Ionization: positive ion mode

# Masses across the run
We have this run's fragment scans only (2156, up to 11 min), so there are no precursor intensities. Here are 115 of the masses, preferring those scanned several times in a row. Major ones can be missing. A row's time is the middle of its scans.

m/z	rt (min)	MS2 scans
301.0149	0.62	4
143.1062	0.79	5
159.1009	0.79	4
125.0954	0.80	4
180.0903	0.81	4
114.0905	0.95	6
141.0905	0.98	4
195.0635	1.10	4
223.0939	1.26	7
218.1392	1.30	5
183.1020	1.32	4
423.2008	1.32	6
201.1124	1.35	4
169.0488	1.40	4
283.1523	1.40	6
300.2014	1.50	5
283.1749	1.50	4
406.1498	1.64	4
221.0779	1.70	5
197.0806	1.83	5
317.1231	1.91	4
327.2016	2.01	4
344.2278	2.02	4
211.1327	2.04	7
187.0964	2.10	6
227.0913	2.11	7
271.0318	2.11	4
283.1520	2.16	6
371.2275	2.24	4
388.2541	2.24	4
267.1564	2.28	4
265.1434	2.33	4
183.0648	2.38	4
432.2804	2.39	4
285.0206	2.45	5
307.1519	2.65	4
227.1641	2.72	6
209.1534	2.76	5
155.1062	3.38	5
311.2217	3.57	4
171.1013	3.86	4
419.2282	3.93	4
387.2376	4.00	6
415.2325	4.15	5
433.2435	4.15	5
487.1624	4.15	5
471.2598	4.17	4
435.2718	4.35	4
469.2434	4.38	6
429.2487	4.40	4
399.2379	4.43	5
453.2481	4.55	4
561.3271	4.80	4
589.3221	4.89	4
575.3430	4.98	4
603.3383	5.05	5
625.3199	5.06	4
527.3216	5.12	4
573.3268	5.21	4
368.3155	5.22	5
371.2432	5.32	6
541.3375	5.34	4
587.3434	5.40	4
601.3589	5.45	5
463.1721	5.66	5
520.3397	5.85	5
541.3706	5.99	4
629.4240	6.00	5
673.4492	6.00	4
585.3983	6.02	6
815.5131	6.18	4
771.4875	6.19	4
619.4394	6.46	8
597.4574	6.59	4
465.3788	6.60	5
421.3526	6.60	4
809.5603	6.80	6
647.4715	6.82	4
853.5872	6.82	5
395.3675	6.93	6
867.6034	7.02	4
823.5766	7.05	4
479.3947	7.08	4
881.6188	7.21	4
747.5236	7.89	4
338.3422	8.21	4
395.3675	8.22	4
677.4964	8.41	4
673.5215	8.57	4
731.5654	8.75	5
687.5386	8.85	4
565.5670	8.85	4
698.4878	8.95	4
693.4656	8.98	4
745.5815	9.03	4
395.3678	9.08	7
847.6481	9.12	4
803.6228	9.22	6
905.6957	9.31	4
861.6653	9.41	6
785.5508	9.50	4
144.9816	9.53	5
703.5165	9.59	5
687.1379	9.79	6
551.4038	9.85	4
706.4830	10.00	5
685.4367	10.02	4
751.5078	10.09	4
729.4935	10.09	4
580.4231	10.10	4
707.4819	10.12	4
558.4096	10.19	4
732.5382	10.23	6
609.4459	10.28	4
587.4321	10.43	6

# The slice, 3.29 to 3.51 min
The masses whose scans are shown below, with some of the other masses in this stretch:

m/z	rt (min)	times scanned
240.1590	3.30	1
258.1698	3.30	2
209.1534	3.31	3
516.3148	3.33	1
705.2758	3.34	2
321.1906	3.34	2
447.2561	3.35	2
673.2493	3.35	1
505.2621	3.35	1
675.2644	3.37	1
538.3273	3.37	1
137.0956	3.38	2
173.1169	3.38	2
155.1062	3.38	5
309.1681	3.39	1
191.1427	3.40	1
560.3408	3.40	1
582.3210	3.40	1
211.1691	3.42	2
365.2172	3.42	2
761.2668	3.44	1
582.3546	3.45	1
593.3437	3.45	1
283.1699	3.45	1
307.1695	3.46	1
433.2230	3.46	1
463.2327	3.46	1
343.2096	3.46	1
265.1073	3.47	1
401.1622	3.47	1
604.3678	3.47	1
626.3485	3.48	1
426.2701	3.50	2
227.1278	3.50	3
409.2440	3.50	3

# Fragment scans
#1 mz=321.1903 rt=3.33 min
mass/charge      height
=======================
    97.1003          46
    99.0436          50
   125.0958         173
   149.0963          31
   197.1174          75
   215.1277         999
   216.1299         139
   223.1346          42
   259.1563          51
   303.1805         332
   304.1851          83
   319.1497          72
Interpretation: C15H29O7+; most likely C15H28O7 as [M+H]+. No structure assigned.
Candidates for C15H28O7 [M+H]+, with the chance of each: O=C(O)CCCCCCCC(=O)OCCOCCOCCO (in silico) 0.20; O=C(CCCCCCCC(=O)OCCOCCO)OCCO (in silico) 0.03; something else 0.77

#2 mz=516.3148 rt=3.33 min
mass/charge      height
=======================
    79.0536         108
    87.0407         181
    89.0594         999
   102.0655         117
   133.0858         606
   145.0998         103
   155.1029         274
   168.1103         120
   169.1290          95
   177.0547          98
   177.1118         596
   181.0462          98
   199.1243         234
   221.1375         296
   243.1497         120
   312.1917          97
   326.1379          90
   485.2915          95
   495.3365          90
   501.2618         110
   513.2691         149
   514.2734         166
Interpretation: Best ion formula, uncertain: C26H46NO9+. A better scan would help confirm this.

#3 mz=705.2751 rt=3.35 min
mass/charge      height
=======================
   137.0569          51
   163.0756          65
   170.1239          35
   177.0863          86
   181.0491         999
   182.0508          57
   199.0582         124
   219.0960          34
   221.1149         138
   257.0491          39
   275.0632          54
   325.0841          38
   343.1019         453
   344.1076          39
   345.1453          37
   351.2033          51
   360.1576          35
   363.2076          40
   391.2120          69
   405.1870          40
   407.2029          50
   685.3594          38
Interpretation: Best ion formula, uncertain: C35H45O15+. A better scan would help confirm this.

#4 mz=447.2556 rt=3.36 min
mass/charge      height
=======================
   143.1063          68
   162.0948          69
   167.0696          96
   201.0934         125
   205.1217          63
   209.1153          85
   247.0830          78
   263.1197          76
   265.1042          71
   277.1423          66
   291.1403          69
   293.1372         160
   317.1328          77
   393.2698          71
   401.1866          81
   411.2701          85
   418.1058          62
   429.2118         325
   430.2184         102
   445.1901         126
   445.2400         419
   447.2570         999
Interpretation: Small ions: 143.1063 C8H15O2+. No formula scored well. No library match.

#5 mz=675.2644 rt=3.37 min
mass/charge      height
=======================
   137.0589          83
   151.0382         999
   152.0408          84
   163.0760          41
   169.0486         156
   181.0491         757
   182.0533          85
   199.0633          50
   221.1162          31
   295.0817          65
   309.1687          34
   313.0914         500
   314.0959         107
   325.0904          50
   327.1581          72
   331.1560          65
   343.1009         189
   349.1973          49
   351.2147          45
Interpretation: Tentatively COc1cc(CC(CO)C(CO)Cc2ccc(OC3OC(COC(=O)c4ccc(O)c(OC)c4)C(O)C(O)C3O)c(OC)c2)ccc1O or a related isomer (C34H42O14, [M+H]+). Class: Lignan glycosides.

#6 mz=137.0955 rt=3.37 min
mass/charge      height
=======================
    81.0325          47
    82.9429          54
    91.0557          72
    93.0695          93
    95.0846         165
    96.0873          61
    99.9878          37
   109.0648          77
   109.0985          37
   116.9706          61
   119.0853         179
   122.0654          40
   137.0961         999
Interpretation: The ion is C9H13O+.

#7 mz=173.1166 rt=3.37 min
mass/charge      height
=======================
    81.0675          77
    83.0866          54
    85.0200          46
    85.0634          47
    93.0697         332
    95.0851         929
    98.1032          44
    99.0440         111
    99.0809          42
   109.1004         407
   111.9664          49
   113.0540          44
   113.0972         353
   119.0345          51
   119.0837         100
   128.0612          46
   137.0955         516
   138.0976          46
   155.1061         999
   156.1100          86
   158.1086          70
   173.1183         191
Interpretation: Precursor loses H2O to 155.1061, 2 H2O to 137.0955, 3 H2O to 119.0837, CH2O2 + H2O to 109.1004. C9H17O3+; most likely C9H16O3 as [M+H]+. No structure assigned.

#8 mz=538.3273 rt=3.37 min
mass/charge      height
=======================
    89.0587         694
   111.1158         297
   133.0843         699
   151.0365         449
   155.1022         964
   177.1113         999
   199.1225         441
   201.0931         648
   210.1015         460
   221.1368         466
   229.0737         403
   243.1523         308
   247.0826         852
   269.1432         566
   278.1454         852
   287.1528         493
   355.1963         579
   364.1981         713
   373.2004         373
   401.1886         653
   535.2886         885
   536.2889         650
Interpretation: Small ions: 111.1158 C8H15+, 89.0587 C4H9O2+. Commonly read as 89.0587 (polyethylene glycol unit), though other structures fit. No formula scored well. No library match.

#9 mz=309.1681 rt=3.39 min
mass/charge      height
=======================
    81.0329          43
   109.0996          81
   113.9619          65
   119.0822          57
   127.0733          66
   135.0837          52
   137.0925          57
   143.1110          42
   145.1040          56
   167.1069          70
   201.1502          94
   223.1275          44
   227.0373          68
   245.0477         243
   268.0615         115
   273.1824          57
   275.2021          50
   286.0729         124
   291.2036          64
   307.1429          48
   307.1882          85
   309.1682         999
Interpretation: Best ion formula, uncertain: C17H25O5+. May be an in-source fragment.

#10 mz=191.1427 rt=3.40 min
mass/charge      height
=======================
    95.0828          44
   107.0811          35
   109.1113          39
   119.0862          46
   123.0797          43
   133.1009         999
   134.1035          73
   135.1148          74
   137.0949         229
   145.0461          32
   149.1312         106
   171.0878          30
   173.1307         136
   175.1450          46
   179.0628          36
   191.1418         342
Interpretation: Precursor loses H2O to 173.1307, C2H2O to 149.1312. The ion is C13H19O+. A better scan would help confirm this.

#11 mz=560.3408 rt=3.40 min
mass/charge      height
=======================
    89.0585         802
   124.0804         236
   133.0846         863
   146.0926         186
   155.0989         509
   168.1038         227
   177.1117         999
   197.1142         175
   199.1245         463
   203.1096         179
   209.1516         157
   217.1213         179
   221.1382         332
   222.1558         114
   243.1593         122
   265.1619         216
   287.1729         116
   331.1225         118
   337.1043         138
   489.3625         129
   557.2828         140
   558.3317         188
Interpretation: Best ion formula, uncertain: C28H50NO10+. A better scan would help confirm this.

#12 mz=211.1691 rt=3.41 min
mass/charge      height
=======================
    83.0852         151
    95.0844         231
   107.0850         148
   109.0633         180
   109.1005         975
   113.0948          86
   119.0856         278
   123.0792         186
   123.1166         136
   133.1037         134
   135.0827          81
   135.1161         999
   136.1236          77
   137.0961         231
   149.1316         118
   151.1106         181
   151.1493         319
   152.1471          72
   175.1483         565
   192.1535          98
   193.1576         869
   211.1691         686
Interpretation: The ion is C13H23O2+.

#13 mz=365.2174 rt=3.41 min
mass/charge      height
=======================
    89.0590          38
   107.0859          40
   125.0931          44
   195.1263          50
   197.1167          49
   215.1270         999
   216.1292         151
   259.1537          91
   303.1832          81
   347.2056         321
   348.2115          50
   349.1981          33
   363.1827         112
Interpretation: C17H33O8+; most likely C17H32O8 as [M+H]+. No structure assigned.
Candidates for C17H32O8 [M+H]+, with the chance of each: O=C(O)CCCCCCCC(=O)OCCOCCOCCOCCO (in silico) 0.20; bis[2-(2-hydroxyethoxy)ethyl] nonanedioate, O=C(CCCCCCCC(=O)OCCOCCO)OCCOCCO 0.03; something else 0.77

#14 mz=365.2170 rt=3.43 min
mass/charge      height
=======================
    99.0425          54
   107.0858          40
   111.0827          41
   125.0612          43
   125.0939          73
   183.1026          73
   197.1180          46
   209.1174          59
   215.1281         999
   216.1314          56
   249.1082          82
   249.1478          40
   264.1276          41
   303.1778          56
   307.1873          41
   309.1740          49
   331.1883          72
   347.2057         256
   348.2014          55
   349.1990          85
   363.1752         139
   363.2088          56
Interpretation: Precursor loses H2O to 347.2057. C17H33O8+; most likely C17H32O8 as [M+H]+. No structure assigned. A better scan would help confirm this.
Candidates for C17H32O8 [M+H]+, with the chance of each: O=C(O)CCCCCCCC(=O)OCCOCCOCCOCCO (in silico) 0.18; bis[2-(2-hydroxyethoxy)ethyl] nonanedioate, O=C(CCCCCCCC(=O)OCCOCCO)OCCOCCO 0.03; something else 0.79

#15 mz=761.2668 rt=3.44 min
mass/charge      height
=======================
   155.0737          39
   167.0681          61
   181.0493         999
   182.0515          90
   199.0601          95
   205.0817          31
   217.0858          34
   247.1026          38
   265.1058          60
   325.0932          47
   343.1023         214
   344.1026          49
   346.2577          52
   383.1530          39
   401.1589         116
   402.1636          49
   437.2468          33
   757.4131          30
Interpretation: C37H45O17+; most likely C37H44O17 as [M+H]+. No structure assigned. Class: Lignan glycosides.
Candidates for C37H44O17 [M+H]+, with the chance of each: COc1cc(C(=O)OCC2OC(Oc3c(OC)cc(C4OCC5C(c6cc(OC)c(O)c(OC)c6)OCC45)cc3OC)C(O)C(O)C2O)cc(OC)c1O (in silico) 0.21; something else 0.79

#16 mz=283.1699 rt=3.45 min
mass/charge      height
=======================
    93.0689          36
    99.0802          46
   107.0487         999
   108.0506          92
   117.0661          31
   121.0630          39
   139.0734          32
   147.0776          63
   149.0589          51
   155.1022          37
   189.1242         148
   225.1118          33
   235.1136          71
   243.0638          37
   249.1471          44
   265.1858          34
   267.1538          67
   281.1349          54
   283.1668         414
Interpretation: C19H23O2+; most likely C19H22O2 as [M+H]+. No structure assigned.

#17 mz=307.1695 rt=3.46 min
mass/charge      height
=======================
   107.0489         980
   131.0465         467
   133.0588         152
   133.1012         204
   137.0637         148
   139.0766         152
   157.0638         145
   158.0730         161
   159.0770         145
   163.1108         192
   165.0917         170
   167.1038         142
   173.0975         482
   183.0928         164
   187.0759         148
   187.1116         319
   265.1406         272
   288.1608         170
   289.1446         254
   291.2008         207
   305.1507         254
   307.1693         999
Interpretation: The ion is C21H23O2+. A better scan would help confirm this.

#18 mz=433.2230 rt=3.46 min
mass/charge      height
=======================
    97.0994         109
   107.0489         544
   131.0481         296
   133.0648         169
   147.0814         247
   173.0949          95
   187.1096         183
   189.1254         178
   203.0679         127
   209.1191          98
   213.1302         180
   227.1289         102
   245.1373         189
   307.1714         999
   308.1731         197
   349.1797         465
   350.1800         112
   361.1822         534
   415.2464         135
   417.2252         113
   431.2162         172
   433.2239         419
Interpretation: Best ion formula, uncertain: C24H33O7+. A better scan would help confirm this.

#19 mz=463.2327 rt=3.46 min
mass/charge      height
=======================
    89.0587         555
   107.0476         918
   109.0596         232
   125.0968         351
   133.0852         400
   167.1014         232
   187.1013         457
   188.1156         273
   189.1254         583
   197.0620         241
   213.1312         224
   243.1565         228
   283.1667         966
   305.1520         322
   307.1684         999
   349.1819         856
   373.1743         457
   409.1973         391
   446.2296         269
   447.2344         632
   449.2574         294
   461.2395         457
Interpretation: The ion is C25H35O8+. A better scan would help confirm this.

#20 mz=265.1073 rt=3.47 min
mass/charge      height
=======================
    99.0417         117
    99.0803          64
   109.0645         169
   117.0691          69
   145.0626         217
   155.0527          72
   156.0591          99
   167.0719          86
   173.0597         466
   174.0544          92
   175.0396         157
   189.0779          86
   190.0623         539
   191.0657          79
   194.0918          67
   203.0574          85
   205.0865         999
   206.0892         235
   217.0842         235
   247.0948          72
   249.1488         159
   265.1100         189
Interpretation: Precursor loses C2H4O2 to 205.0865. Best ion formula, uncertain: C14H17O5+.

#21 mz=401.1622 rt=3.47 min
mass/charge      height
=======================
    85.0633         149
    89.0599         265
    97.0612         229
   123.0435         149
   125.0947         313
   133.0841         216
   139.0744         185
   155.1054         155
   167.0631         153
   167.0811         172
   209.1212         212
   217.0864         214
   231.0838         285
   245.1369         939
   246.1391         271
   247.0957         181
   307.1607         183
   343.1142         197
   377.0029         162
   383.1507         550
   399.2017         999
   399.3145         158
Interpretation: Precursor loses H2O to 383.1507. Small ions: 167.0811 C8H11N2O2+, 89.0599 C4H9O2+. Commonly read as 89.0599 (polyethylene glycol unit), though other structures fit. No formula scored well. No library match.

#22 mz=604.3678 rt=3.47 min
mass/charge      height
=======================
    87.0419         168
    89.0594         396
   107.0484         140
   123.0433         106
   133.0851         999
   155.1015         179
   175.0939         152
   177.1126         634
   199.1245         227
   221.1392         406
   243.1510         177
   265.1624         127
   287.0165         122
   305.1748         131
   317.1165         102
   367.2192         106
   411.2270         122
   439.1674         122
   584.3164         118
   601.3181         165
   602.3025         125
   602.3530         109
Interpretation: The ion is C30H54NO11+. A better scan would help confirm this.

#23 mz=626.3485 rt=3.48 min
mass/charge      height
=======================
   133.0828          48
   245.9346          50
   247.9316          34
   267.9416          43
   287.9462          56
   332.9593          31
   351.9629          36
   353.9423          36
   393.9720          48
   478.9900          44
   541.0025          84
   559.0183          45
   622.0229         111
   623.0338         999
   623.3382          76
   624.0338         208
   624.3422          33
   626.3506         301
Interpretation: Best ion formula, uncertain: C30H53NNaO11+. Another ion of the same compound would help confirm this. Much of the strong signal is not assigned to this ion.

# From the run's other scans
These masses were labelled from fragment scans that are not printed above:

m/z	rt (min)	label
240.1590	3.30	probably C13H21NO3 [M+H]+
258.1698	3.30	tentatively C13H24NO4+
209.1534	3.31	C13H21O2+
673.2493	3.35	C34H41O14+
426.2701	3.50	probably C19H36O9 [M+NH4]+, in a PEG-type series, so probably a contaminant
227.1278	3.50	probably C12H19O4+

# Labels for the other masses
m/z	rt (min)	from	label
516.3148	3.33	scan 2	tentatively C26H46NO9+, in a PEG-type series, so probably a contaminant
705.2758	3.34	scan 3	tentatively C35H45O15+
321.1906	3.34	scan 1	probably C15H28O7 [M+H]+, in a PEG-type series, so probably a contaminant
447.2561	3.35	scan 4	unassigned
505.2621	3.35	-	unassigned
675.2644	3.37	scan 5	tentatively COc1cc(CC(CO)C(CO)Cc2ccc(OC3OC(COC(=O)c4ccc(O)c(OC)c4)C(O)C(O)C3O)c(OC)c2)ccc1O or an isomer, C34H42O14 [M+H]+
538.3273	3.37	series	probably a PEG-type polymer or detergent, in a series 44.026 Da apart in neutral mass
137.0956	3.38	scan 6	C9H13O+
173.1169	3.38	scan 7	probably C9H16O3 [M+H]+
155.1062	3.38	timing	probably [M+H-H2O]+ of the molecule that gives 173.1169 (C9H16O3)
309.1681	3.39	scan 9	tentatively C17H25O5+
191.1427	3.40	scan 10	probably C13H19O+
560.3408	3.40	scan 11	tentatively C28H50NO10+, in a PEG-type series, so probably a contaminant
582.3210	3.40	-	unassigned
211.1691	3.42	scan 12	C13H23O2+
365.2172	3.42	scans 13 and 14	probably C17H32O8 [M+H]+, in a PEG-type series, so probably a contaminant
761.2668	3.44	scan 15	probably C37H44O17 [M+H]+
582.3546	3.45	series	probably a PEG-type polymer or detergent, in a series 44.026 Da apart in neutral mass
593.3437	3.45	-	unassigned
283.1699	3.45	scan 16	probably C19H22O2 [M+H]+
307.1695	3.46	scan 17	probably C21H23O2+
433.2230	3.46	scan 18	tentatively C24H33O7+
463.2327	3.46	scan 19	probably C25H35O8+
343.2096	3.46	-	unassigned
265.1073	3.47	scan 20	tentatively C14H17O5+
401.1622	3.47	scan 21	unassigned
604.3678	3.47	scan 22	probably C30H54NO11+, in a PEG-type series, so probably a contaminant
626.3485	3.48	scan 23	tentatively C30H53NNaO11+ (the spectrum may be mixed)
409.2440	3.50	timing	probably [M+H]+ of the molecule that gives 426.2701 (C19H36O9), in a PEG-type series, so probably a contaminant

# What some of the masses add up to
- At 3.38 min, 2 masses probably come from one molecule, C9H16O3: 173.1169 [M+H]+ and 155.1062 [M+H-H2O]+.
- At 3.50 min, 2 masses probably come from one molecule, C19H36O9, in a PEG-type series, so probably a contaminant: 426.2701 [M+NH4]+ and 409.2440 [M+H]+.